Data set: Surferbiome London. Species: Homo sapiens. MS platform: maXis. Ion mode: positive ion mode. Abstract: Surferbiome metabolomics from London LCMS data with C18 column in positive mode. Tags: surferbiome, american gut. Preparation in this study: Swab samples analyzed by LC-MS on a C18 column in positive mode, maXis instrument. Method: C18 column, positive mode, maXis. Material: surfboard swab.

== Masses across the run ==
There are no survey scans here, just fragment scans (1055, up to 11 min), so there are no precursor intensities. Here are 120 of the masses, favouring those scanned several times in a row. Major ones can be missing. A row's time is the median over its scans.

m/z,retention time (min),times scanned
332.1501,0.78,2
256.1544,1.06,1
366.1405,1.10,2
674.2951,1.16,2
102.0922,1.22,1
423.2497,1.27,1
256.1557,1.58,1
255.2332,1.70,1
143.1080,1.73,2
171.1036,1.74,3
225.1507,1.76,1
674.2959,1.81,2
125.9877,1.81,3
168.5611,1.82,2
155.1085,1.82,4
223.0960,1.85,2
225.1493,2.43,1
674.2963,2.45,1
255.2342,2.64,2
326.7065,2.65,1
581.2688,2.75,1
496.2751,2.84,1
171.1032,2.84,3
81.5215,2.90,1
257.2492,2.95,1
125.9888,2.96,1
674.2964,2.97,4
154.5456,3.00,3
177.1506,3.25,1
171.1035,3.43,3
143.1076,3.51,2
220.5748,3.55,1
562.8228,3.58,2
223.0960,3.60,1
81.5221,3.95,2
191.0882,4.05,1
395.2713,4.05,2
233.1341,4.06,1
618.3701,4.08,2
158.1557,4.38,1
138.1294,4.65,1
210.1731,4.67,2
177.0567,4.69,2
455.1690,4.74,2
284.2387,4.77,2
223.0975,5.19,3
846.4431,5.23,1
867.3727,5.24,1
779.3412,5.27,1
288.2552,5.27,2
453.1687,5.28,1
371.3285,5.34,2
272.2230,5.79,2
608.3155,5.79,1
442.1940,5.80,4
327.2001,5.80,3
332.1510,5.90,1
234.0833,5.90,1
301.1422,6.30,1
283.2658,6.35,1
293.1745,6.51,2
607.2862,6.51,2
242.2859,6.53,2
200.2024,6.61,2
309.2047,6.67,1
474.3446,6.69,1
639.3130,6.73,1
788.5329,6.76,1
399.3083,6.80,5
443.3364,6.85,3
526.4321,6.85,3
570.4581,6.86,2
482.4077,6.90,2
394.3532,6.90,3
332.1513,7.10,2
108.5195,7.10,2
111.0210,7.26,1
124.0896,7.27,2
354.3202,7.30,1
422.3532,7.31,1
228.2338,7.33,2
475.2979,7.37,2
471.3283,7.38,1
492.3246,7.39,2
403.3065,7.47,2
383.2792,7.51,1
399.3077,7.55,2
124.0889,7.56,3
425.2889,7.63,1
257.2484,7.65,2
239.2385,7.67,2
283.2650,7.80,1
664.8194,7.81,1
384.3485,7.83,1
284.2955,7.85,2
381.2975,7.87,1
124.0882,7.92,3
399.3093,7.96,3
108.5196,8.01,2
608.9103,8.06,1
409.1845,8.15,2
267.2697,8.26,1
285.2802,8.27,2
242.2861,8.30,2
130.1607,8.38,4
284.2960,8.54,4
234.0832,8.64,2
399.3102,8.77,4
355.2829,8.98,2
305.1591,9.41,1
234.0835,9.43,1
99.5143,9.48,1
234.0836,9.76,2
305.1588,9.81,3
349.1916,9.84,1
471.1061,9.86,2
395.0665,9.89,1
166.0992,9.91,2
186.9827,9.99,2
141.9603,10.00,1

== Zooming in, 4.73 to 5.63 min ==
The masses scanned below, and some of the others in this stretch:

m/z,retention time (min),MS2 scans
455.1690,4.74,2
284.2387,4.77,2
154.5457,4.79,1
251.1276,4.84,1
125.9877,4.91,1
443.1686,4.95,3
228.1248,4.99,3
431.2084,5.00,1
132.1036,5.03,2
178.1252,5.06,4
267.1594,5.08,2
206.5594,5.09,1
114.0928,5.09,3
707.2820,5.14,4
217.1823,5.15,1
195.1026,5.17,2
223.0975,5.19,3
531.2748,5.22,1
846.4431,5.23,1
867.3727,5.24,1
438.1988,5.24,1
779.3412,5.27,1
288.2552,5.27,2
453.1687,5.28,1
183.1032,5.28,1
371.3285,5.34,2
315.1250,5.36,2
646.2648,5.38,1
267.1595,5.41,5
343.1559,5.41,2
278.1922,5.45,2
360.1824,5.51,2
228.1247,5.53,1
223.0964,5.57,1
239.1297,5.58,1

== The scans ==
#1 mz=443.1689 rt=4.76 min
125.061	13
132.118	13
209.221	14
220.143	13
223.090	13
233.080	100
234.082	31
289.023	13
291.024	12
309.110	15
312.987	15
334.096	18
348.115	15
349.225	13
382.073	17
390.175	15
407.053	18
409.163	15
Best ion formula, uncertain: C22H28NaO8+. Much of the strong signal is not assigned to this ion.

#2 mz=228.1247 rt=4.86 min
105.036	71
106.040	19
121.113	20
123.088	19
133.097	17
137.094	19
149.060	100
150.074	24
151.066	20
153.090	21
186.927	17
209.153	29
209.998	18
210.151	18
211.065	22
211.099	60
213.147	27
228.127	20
Best ion formula, uncertain: C11H18NO4+. This scan alone may not settle the call. Much of the strong signal is not assigned to this ion.

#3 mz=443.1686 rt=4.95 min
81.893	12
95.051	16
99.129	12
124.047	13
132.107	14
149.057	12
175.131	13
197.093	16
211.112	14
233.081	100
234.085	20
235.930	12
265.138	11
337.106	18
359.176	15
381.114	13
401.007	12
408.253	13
Assigned product ions: 337.106 C20H17O5+, 233.081 C13H13O4+, 211.112 C15H15O+, 197.093 C12H14NaO+, 175.131 C9H19O3+, 149.057 C7H10NaO2+. Best ion formula, uncertain: C22H28NaO8+. Much of the strong signal is not assigned to this ion.

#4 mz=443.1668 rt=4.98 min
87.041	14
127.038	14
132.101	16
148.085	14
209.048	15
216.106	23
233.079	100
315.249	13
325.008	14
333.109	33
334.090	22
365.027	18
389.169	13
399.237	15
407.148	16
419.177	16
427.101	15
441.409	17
Best ion formula, uncertain: C22H28NaO8+. This scan alone may not settle the call. Much of the strong signal is not assigned to this ion.

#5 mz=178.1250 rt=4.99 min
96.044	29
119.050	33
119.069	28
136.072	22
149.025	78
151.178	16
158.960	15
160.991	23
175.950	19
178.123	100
Losses from the precursor: C3H9N to 119.050. No confident formula. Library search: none.

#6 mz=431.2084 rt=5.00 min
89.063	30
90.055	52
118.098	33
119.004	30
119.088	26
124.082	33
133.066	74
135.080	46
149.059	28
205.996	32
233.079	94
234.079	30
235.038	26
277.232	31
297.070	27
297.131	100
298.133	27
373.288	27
By mass alone: 118.098 C4H12N3O+, 90.055 C3H8NO2+. No confident formula. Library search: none.

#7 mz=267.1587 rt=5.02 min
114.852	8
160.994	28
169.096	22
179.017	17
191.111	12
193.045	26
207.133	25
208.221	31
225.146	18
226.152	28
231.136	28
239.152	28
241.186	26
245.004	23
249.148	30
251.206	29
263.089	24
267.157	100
Losses from the precursor: H2O to 249.148, 2 H2O to 231.136, C2H2O to 225.146. Best ion formula, uncertain: C15H23O4+. Much of the strong signal is not assigned to this ion.

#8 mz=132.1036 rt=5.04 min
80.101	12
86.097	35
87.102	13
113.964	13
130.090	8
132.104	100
Losses from the precursor: CH2O2 to 86.097. By mass alone: 86.097 C5H12N+. No confident formula. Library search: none.

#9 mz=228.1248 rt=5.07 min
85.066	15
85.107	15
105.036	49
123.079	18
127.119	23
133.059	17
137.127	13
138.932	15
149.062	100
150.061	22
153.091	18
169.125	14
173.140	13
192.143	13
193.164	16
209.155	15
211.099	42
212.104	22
Best ion formula, uncertain: C11H18NO4+. This scan alone may not settle the call. Much of the strong signal is not assigned to this ion.

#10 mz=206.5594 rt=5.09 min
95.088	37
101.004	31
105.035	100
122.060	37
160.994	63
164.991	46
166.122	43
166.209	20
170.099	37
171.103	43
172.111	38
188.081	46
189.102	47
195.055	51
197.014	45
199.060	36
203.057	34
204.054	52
No confident formula. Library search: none.

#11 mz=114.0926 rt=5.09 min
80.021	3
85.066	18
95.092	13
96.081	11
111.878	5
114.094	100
Losses from the precursor: H2O to 96.081. By mass alone: 96.081 C6H10N+. No confident formula. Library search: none.

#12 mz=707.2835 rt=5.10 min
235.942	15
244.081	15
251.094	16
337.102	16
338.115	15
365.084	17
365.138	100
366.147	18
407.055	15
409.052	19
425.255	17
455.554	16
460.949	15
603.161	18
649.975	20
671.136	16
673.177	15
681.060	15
Best ion formula, uncertain: C40H44NaO10+.

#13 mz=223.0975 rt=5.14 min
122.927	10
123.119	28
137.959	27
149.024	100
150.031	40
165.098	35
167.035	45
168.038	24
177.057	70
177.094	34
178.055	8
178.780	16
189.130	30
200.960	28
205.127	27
Losses from the precursor: C4H8 to 167.035. Best ion formula, uncertain: C12H15O4+.

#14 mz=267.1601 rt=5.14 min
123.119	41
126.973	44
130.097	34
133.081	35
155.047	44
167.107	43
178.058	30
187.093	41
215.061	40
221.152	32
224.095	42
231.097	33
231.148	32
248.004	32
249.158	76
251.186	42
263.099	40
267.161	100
Losses from the precursor: CH2O2 to 221.152. By mass alone: 167.107 C10H15O2+, 130.097 C5H12N3O+. No confident formula. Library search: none.

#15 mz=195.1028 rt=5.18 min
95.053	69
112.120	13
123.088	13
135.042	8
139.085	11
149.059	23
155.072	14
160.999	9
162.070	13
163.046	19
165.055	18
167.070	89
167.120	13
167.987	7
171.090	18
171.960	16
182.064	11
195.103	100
Losses from the precursor: C2H4 to 167.070, C2H6O to 149.059. By mass alone: 167.070 C9H11O3+. No confident formula. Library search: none.

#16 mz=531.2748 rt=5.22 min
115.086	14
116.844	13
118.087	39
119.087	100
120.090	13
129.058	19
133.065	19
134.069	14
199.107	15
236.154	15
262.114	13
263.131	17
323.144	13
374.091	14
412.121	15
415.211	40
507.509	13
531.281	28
By mass alone: 118.087 C5H12NO2+, 115.086 C5H11N2O+. No confident formula. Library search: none.

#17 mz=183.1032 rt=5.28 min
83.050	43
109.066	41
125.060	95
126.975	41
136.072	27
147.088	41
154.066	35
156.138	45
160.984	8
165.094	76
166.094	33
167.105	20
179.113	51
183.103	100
By mass alone: 125.060 C7H9O2+. No confident formula. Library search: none.

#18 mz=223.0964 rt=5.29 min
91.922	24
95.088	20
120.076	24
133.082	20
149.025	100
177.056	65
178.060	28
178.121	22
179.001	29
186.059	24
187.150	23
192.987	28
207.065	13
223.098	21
Likely formula C12H14O4 ([M+H]+, ion C12H15O4+). Much of the strong signal is not assigned to this ion.

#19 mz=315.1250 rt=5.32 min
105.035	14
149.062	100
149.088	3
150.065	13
Best ion formula, uncertain: C18H19O5+. This scan alone may not settle the call. Much of the strong signal is not assigned to this ion.

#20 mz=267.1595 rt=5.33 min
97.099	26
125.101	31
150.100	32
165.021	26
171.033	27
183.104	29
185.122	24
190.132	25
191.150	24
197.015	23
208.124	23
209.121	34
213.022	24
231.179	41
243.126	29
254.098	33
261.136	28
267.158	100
The ion is C15H23O4+. This scan alone may not settle the call. Much of the strong signal is not assigned to this ion.

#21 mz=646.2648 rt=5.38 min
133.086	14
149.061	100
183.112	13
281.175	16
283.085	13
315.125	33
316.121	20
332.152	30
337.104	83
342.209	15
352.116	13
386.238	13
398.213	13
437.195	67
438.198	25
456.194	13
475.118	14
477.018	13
By mass alone: 133.086 C6H13O3+. No confident formula. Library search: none.

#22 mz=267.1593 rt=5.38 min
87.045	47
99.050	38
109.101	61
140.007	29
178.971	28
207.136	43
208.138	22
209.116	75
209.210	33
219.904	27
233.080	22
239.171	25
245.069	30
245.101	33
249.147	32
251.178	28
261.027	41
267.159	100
Losses from the precursor: H2O to 249.147, C2H4O2 to 207.136. Fragments: 209.116 C12H17O3+, 207.136 C13H19O2+, 109.101 C8H13+, 87.045 C4H7O2+. The ion is C15H23O4+.

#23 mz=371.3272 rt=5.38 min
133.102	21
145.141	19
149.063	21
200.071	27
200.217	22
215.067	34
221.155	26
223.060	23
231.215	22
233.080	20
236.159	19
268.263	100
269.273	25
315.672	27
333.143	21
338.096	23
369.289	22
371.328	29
Best ion formula, uncertain: C21H43N2O3+. Much of the strong signal is not assigned to this ion.

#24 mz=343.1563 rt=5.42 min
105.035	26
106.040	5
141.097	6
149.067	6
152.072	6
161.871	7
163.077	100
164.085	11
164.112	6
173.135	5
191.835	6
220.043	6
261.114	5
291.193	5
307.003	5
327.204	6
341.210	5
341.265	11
Best ion formula, uncertain: C20H23O5+. Much of the strong signal is not assigned to this ion.

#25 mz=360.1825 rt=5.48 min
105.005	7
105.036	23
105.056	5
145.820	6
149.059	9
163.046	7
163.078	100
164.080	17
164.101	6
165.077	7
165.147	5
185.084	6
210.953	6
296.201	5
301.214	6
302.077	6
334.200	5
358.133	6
The ion is C20H26NO5+. This scan alone may not settle the call. Much of the strong signal is not assigned to this ion.

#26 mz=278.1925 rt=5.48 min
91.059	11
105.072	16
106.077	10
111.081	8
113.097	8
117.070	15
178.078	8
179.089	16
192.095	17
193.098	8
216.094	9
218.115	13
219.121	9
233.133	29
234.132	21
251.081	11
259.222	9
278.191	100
Losses from the precursor: C2H7N to 233.133. Best ion formula, uncertain: C20H24N+. This scan alone may not settle the call.

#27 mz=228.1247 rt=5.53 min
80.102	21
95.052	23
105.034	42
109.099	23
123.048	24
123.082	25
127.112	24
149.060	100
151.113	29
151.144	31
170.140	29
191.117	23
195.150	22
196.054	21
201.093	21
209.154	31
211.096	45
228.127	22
Best ion formula, uncertain: C11H18NO4+. This spectrum alone may not be enough to confirm it.

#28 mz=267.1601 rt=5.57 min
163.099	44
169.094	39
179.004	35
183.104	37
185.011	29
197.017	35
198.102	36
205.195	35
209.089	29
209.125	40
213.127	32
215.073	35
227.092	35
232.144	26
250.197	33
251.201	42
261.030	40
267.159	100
Losses from the precursor: 3 H2O to 213.127. Best ion formula, uncertain: C15H23O4+. This scan alone may not settle the call. Much of the strong signal is not assigned to this ion.

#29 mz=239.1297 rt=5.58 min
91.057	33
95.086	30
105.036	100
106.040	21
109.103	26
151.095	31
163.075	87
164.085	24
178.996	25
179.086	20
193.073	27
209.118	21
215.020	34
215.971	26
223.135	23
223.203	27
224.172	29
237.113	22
Losses from the precursor: CH2O to 209.118. Best ion formula, uncertain: C13H19O4+. This scan alone may not settle the call. Much of the strong signal is not assigned to this ion.

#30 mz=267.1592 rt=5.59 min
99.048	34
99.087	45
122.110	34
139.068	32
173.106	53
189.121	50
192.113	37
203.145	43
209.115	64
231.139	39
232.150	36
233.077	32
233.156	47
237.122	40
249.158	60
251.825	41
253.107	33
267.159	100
Best ion formula, uncertain: C15H23O4+. Much of the strong signal is not assigned to this ion.

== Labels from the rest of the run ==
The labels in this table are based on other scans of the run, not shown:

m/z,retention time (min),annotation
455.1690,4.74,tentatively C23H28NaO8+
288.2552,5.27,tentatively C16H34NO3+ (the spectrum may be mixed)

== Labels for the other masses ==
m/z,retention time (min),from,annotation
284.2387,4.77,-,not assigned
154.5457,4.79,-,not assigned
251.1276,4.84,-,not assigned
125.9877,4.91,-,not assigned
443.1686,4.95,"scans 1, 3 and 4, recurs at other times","tentatively C22H28NaO8+ (the spectrum may be mixed) (perhaps background, or a peak's tail)"
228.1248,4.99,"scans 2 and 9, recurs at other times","tentatively C11H18NO4+ (the spectrum may be mixed) (perhaps background, or a peak's tail)"
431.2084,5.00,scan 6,not assigned
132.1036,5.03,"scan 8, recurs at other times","not assigned (perhaps background, or a peak's tail)"
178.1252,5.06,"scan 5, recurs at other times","not assigned (perhaps background, or a peak's tail)"
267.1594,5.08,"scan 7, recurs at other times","tentatively C15H23O4+ (the spectrum may be mixed) (perhaps background, or a peak's tail)"
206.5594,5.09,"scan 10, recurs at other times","not assigned (perhaps background, or a peak's tail)"
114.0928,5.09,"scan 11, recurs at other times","not assigned (perhaps background, or a peak's tail)"
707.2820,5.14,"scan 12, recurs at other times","tentatively C40H44NaO10+ (perhaps background, or a peak's tail)"
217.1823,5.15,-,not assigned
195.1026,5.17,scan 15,not assigned
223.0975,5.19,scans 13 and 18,probably C12H14O4 [M+H]+ (the spectrum may be mixed)
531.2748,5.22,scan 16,not assigned
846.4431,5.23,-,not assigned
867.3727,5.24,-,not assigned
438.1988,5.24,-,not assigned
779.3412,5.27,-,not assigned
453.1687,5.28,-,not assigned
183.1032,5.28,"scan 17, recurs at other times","not assigned (perhaps background, or a peak's tail)"
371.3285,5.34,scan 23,tentatively C21H43N2O3+ (the spectrum may be mixed)
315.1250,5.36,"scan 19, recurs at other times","tentatively C18H19O5+ (the spectrum may be mixed) (perhaps background, or a peak's tail)"
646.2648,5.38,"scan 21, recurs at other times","not assigned (perhaps background, or a peak's tail)"
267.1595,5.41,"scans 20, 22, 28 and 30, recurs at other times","probably C15H23O4+ (the spectrum may be mixed) (perhaps background, or a peak's tail)"
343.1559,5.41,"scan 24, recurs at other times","tentatively C20H23O5+ (the spectrum may be mixed) (perhaps background, or a peak's tail)"
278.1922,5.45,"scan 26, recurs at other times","tentatively C20H24N+ (perhaps background, or a peak's tail)"
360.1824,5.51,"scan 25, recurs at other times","probably C20H26NO5+ (the spectrum may be mixed) (perhaps background, or a peak's tail)"
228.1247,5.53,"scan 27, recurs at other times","tentatively C11H18NO4+ (perhaps background, or a peak's tail)"
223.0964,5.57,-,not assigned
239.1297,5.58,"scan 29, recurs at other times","tentatively C13H19O4+ (the spectrum may be mixed) (perhaps background, or a peak's tail)"